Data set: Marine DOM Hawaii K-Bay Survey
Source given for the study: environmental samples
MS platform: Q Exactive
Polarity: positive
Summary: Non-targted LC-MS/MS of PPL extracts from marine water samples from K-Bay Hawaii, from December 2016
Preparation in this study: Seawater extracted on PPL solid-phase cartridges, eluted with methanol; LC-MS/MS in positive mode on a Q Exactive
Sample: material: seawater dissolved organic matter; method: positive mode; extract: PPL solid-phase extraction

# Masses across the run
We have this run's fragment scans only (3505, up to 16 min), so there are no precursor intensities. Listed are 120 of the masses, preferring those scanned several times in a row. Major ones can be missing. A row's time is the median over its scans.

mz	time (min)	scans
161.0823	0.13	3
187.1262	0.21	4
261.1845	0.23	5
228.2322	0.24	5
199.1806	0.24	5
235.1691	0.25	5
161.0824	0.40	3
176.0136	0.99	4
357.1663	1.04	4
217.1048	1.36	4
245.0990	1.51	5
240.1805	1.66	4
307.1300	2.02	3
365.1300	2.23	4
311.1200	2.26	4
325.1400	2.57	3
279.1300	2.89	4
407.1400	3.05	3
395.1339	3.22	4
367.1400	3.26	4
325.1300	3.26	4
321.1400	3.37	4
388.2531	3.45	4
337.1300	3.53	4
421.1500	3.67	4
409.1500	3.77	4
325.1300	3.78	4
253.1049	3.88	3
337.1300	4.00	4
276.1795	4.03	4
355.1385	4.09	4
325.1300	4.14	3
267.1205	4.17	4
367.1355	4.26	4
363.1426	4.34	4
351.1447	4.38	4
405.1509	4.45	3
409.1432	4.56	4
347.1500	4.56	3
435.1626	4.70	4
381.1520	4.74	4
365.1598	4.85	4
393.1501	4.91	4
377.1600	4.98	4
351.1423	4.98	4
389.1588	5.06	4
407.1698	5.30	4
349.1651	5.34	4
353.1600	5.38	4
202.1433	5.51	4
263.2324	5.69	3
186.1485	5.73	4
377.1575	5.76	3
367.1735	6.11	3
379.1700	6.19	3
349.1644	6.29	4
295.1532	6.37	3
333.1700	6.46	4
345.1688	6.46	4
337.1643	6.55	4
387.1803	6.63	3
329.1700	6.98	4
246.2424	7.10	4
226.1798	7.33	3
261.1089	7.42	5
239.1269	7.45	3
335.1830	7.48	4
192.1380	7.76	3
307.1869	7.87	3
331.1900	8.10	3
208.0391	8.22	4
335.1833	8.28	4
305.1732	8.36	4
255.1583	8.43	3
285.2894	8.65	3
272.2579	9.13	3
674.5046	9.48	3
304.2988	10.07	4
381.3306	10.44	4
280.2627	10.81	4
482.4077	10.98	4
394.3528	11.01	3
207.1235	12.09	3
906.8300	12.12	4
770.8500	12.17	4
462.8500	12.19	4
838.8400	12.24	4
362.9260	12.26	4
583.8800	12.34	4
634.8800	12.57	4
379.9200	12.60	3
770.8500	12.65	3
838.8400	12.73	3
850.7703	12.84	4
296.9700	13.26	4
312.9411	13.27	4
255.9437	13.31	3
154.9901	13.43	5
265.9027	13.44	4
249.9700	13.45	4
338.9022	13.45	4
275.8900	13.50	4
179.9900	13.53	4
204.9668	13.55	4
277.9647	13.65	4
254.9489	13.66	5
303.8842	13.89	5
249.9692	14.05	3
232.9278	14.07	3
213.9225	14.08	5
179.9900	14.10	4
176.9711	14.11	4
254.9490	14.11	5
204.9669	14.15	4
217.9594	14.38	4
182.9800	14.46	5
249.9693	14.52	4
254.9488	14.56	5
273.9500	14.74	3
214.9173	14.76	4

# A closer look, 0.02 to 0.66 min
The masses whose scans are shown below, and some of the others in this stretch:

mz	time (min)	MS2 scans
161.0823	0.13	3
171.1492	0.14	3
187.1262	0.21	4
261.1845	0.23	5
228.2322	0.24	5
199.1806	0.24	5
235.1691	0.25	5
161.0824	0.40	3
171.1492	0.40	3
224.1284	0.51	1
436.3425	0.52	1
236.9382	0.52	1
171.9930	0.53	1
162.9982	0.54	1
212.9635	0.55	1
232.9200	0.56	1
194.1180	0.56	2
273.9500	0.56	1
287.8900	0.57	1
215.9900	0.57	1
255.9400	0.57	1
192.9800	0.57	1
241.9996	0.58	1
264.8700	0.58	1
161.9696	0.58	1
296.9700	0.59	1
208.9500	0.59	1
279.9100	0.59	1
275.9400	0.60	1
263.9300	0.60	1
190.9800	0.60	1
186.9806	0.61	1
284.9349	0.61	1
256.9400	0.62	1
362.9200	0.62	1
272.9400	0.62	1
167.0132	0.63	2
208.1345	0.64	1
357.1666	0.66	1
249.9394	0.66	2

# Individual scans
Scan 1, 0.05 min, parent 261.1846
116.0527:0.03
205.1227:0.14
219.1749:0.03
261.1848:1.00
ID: Ion C17H25O2+, likely [M+H]+ of C17H24O2; structure open.
Fragment ions:
- 261.1848 precursor
- 219.1749 C15H23O+ (C2H2O lost)
- 205.1227 C13H17O2+ (C4H8 lost)

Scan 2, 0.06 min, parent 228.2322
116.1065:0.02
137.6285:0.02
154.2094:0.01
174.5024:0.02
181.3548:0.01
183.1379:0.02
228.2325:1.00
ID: The ion is C14H30NO+. This scan alone may not settle the call.

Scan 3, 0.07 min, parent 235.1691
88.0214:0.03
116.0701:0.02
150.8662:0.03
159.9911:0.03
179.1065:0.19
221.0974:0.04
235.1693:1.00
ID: Best ion formula, uncertain: C15H23O2+.
Fragment ions:
- 235.1693 precursor
- 179.1065 C11H15O2+ (C4H8 lost)

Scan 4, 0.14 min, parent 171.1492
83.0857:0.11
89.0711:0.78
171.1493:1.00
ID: Ion C9H19N2O+, likely [M+H]+ of C9H18N2O; structure open.
Fragment ions:
- 171.1493 precursor
- 89.0711 C3H9N2O+ (C6H10 lost)
- 83.0857 C6H11+ (C3H8N2O lost)
Structure candidates for C9H18N2O [M+H]+, most likely first:
- 0.24 3-Cyclohexyl-1,1-dimethylurea, CN(C)C(=O)NC1CCCCC1
- 0.05 1-Cyclohexyl-3-ethylurea, CCNC(=O)NC1CCCCC1
- 0.71 other

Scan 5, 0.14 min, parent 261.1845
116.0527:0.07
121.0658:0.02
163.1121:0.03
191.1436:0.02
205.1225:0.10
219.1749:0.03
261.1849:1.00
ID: Ion C17H25O2+, likely [M+H]+ of C17H24O2; structure open.
Fragment ions:
- 261.1849 precursor
- 219.1749 C15H23O+ (C2H2O lost)
- 205.1225 C13H17O2+ (C4H8 lost)
- 191.1436 C13H19O+ (C4H6O lost)
- 163.1121 C11H15O+ (C6H10O lost)
- 121.0658 C8H9O+

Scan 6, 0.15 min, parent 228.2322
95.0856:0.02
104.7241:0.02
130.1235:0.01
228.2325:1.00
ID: Ion C14H30NO+, likely [M+H]+ of C14H29NO; structure open. This scan alone may not settle the call.
Fragment ions:
- 228.2325 precursor
- 130.1235 C7H16NO+ (C7H14 lost)
- 95.0856 C7H11+
Structure candidates for C14H29NO [M+H]+, most likely first:
- 0.18 N-octylhexanamide, CCCCCCCCNC(=O)CCCCC
- 0.16 N-heptylheptanamide, CCCCCCCNC(=O)CCCCCC
- 0.10 N-decylbutanamide, CCCCCCCCCCNC(=O)CCC
- 0.07 Tetradecanamide, CCCCCCCCCCCCCC(N)=O
- 0.49 other

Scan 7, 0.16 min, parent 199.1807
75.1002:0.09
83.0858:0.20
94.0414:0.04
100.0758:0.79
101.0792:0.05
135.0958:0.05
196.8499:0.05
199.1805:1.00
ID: Ion C11H23N2O+, likely [M+H]+ of C11H22N2O; structure open.
Fragment ions:
- 199.1805 precursor
- 100.0758 C5H10NO+ (C6H13N lost)
- 83.0858 C6H11+
Structure candidates for C11H22N2O [M+H]+, most likely first:
- 0.25 3-cyclohexyl-1,1-diethylurea, CCN(CC)C(=O)NC1CCCCC1
- 0.75 other

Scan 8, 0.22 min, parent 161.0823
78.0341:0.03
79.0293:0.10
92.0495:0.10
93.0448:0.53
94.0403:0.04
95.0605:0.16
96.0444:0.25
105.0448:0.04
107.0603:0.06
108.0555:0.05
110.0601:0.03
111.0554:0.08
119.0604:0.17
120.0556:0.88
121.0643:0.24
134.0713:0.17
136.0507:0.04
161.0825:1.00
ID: The ion is C8H9N4+.
Fragment ions:
- 161.0825 precursor
- 134.0713 C7H8N3+ (HCN lost)
- 121.0643 C6H7N3+•
- 120.0556 C6H6N3+ (C2H3N lost)
- 119.0604 C7H7N2+ (CH2N2 lost)
- 108.0555 C5H6N3+ (C3H3N lost)
- 107.0603 C6H7N2+ (C2H2N2 lost)
- 105.0448 C6H5N2+ (C2H4N2 lost)
- 95.0605 C5H7N2+ (C3H2N2 lost)
- 94.0403 C4H4N3+ (C4H5N lost)
- 93.0448 C5H5N2+ (C3H4N2 lost)
- 92.0495 C6H6N+ (C2H3N3 lost)
- 79.0293 C4H3N2+ (C4H6N2 lost)

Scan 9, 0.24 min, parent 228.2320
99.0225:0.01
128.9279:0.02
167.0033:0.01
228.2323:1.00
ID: The ion is C14H30NO+. This scan alone may not settle the call.

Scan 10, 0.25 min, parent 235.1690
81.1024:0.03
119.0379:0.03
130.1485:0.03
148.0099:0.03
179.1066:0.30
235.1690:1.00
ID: Ion C15H23O2+, likely [M+H]+ of C15H22O2; structure open.
Fragment ions:
- 235.1690 precursor
- 179.1066 C11H15O2+ (C4H8 lost)

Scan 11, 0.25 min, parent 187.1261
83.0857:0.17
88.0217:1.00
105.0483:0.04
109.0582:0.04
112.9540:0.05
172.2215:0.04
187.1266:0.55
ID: Likely 3-cyclohexyl-1,1-dimethylthiourea, CN(C)C(=S)NC1CCCCC1 (C9H18N2S, [M+H]+).
Fragment ions:
- 187.1266 precursor
- 105.0483 C3H9N2S+ (C6H10 lost)
- 88.0217 C3H6NS+ (C6H13N lost)
- 83.0857 C6H11+ from *C1CCCCC1
Structure candidates for C9H18N2S [M+H]+, most likely first:
- 0.74 3-cyclohexyl-1,1-dimethylthiourea, CN(C)C(=S)NC1CCCCC1
- 0.26 other

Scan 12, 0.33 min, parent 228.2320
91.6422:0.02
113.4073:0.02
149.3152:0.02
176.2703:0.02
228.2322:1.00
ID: The ion is C14H30NO+. This scan alone may not settle the call.

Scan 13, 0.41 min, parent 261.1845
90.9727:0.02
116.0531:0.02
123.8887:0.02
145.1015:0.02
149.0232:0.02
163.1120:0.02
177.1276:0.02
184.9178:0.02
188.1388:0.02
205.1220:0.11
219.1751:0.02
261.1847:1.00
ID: Best ion formula, uncertain: C17H25O2+.
Fragment ions:
- 261.1847 precursor
- 219.1751 C15H23O+ (C2H2O lost)
- 205.1220 C13H17O2+ (C4H8 lost)
- 177.1276 C12H17O+ (C5H8O lost)
- 163.1120 C11H15O+ (C6H10O lost)
- 145.1015 C11H13+
Structure candidates for C17H24O2 [M+H]+, most likely first:
- 0.11 1-(7-butyl-4,4-dimethyl-2,3-dihydrochromen-6-yl)ethanone, CCCCc1cc2c(cc1C(C)=O)C(C)(C)CCO2
- 0.05 CC(=O)Oc1c2cc(C(C)(C)C)cc1CCCCC2
- 0.84 other

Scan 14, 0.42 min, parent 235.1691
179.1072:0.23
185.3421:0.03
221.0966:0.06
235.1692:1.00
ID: Ion C15H23O2+, likely [M+H]+ of C15H22O2; structure open. This scan alone may not settle the call.
Fragment ions:
- 235.1692 precursor
- 179.1072 C11H15O2+ (C4H8 lost)

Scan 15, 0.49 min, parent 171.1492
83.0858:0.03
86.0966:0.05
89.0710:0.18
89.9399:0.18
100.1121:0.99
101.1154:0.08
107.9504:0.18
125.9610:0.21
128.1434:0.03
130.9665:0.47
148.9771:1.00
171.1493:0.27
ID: Ion C9H19N2O+, likely [M+H]+ of C9H18N2O; structure open. Some main peaks are unassigned, so the spectrum may be mixed.

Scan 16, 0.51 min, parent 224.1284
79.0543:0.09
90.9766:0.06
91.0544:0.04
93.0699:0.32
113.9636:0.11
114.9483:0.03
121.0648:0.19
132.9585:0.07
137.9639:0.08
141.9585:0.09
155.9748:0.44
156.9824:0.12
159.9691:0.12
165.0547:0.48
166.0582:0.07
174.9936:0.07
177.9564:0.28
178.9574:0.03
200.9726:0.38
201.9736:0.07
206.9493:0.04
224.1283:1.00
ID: Best ion formula, uncertain: C12H18NO3+.

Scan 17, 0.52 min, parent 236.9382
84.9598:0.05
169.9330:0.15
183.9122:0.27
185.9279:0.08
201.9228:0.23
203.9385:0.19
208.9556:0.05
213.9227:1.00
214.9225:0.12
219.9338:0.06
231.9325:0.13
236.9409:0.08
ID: Likely inorganic or metal-containing ion.

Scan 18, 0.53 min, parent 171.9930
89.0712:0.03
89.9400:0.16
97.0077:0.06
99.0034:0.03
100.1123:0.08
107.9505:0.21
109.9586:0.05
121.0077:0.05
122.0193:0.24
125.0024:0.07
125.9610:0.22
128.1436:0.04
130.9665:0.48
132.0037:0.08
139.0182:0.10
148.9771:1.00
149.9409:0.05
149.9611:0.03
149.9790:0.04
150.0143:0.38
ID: Likely inorganic or metal-containing ion.

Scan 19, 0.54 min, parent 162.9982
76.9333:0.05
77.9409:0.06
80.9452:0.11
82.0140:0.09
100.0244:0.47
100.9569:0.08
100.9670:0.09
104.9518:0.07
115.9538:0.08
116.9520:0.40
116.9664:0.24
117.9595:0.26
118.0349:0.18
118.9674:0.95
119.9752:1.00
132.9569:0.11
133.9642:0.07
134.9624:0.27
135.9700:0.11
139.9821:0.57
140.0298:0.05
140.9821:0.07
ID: Likely inorganic or metal-containing ion.

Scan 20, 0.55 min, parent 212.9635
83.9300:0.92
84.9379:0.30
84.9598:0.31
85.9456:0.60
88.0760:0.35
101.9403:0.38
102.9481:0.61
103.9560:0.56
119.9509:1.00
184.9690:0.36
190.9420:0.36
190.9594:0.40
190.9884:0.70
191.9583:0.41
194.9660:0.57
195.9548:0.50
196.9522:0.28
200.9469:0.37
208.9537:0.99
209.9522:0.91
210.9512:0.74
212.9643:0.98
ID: Mass differences fit CO to 184.9690. No confident formula. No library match.

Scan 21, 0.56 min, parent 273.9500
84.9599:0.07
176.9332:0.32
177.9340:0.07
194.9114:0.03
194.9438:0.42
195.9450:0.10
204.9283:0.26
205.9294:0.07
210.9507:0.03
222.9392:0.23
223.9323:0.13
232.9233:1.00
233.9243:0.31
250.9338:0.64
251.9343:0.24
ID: Likely inorganic or metal-containing ion.

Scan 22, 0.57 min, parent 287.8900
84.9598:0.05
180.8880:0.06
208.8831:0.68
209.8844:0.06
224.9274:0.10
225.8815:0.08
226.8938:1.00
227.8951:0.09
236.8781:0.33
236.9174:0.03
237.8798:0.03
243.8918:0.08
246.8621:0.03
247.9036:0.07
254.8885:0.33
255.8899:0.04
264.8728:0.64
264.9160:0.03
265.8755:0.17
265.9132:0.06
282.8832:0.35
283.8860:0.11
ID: Likely inorganic or metal-containing ion.

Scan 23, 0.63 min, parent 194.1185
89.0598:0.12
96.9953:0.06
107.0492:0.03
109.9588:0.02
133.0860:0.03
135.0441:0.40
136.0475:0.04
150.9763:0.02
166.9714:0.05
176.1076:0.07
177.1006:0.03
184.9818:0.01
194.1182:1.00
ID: The ion is C11H16NO2+.
Fragment ions:
- 194.1182 precursor
- 176.1076 C11H14NO+ (H2O lost)
- 135.0441 C8H7O2+ (C3H9N lost)
- 107.0492 C7H7O+ (C4H9NO lost)
Structure candidates for C11H16NO2 [M]+, most likely first:
- 0.15 (4-carboxyphenyl)methyl-trimethylazanium, C[N+](C)(C)Cc1ccc(C(=O)O)cc1
- 0.07 C[N+](C)(C)CC(=O)c1ccc(O)cc1 (in silico)
- 0.78 other

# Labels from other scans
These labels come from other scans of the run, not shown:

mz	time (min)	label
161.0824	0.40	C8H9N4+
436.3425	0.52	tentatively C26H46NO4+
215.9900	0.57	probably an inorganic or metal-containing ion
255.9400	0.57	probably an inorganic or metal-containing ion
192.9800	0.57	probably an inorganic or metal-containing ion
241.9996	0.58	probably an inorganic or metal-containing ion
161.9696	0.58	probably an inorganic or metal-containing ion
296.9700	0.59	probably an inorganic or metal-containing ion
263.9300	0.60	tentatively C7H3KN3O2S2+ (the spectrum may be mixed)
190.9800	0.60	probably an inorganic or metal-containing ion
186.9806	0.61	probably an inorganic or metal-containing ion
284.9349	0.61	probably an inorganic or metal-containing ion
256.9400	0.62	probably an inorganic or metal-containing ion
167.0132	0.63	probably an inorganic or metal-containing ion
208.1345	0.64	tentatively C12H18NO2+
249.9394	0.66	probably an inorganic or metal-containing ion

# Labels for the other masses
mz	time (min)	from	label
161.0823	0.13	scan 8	C8H9N4+
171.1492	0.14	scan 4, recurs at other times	probably C9H18N2O [M+H]+ (perhaps background, or a peak's tail)
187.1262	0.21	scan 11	likely 3-cyclohexyl-1,1-dimethylthiourea, C9H18N2S [M+H]+
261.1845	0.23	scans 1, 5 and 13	probably C17H24O2 [M+H]+
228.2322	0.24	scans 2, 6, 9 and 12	probably C14H29NO [M+H]+
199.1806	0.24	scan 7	probably C11H22N2O [M+H]+
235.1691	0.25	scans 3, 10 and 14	probably C15H22O2 [M+H]+
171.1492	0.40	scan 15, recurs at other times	probably C9H18N2O [M+H]+ (the spectrum may be mixed) (perhaps background, or a peak's tail)
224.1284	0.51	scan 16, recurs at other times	tentatively C12H18NO3+ (perhaps background, or a peak's tail)
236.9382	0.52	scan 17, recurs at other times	probably an inorganic or metal-containing ion (perhaps background, or a peak's tail)
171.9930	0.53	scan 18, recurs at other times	probably an inorganic or metal-containing ion (perhaps background, or a peak's tail)
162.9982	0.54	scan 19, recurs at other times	probably an inorganic or metal-containing ion (perhaps background, or a peak's tail)
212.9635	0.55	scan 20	unknown
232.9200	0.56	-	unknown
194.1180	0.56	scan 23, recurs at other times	C11H16NO2+ (perhaps background, or a peak's tail)
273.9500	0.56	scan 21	probably an inorganic or metal-containing ion
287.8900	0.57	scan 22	probably an inorganic or metal-containing ion
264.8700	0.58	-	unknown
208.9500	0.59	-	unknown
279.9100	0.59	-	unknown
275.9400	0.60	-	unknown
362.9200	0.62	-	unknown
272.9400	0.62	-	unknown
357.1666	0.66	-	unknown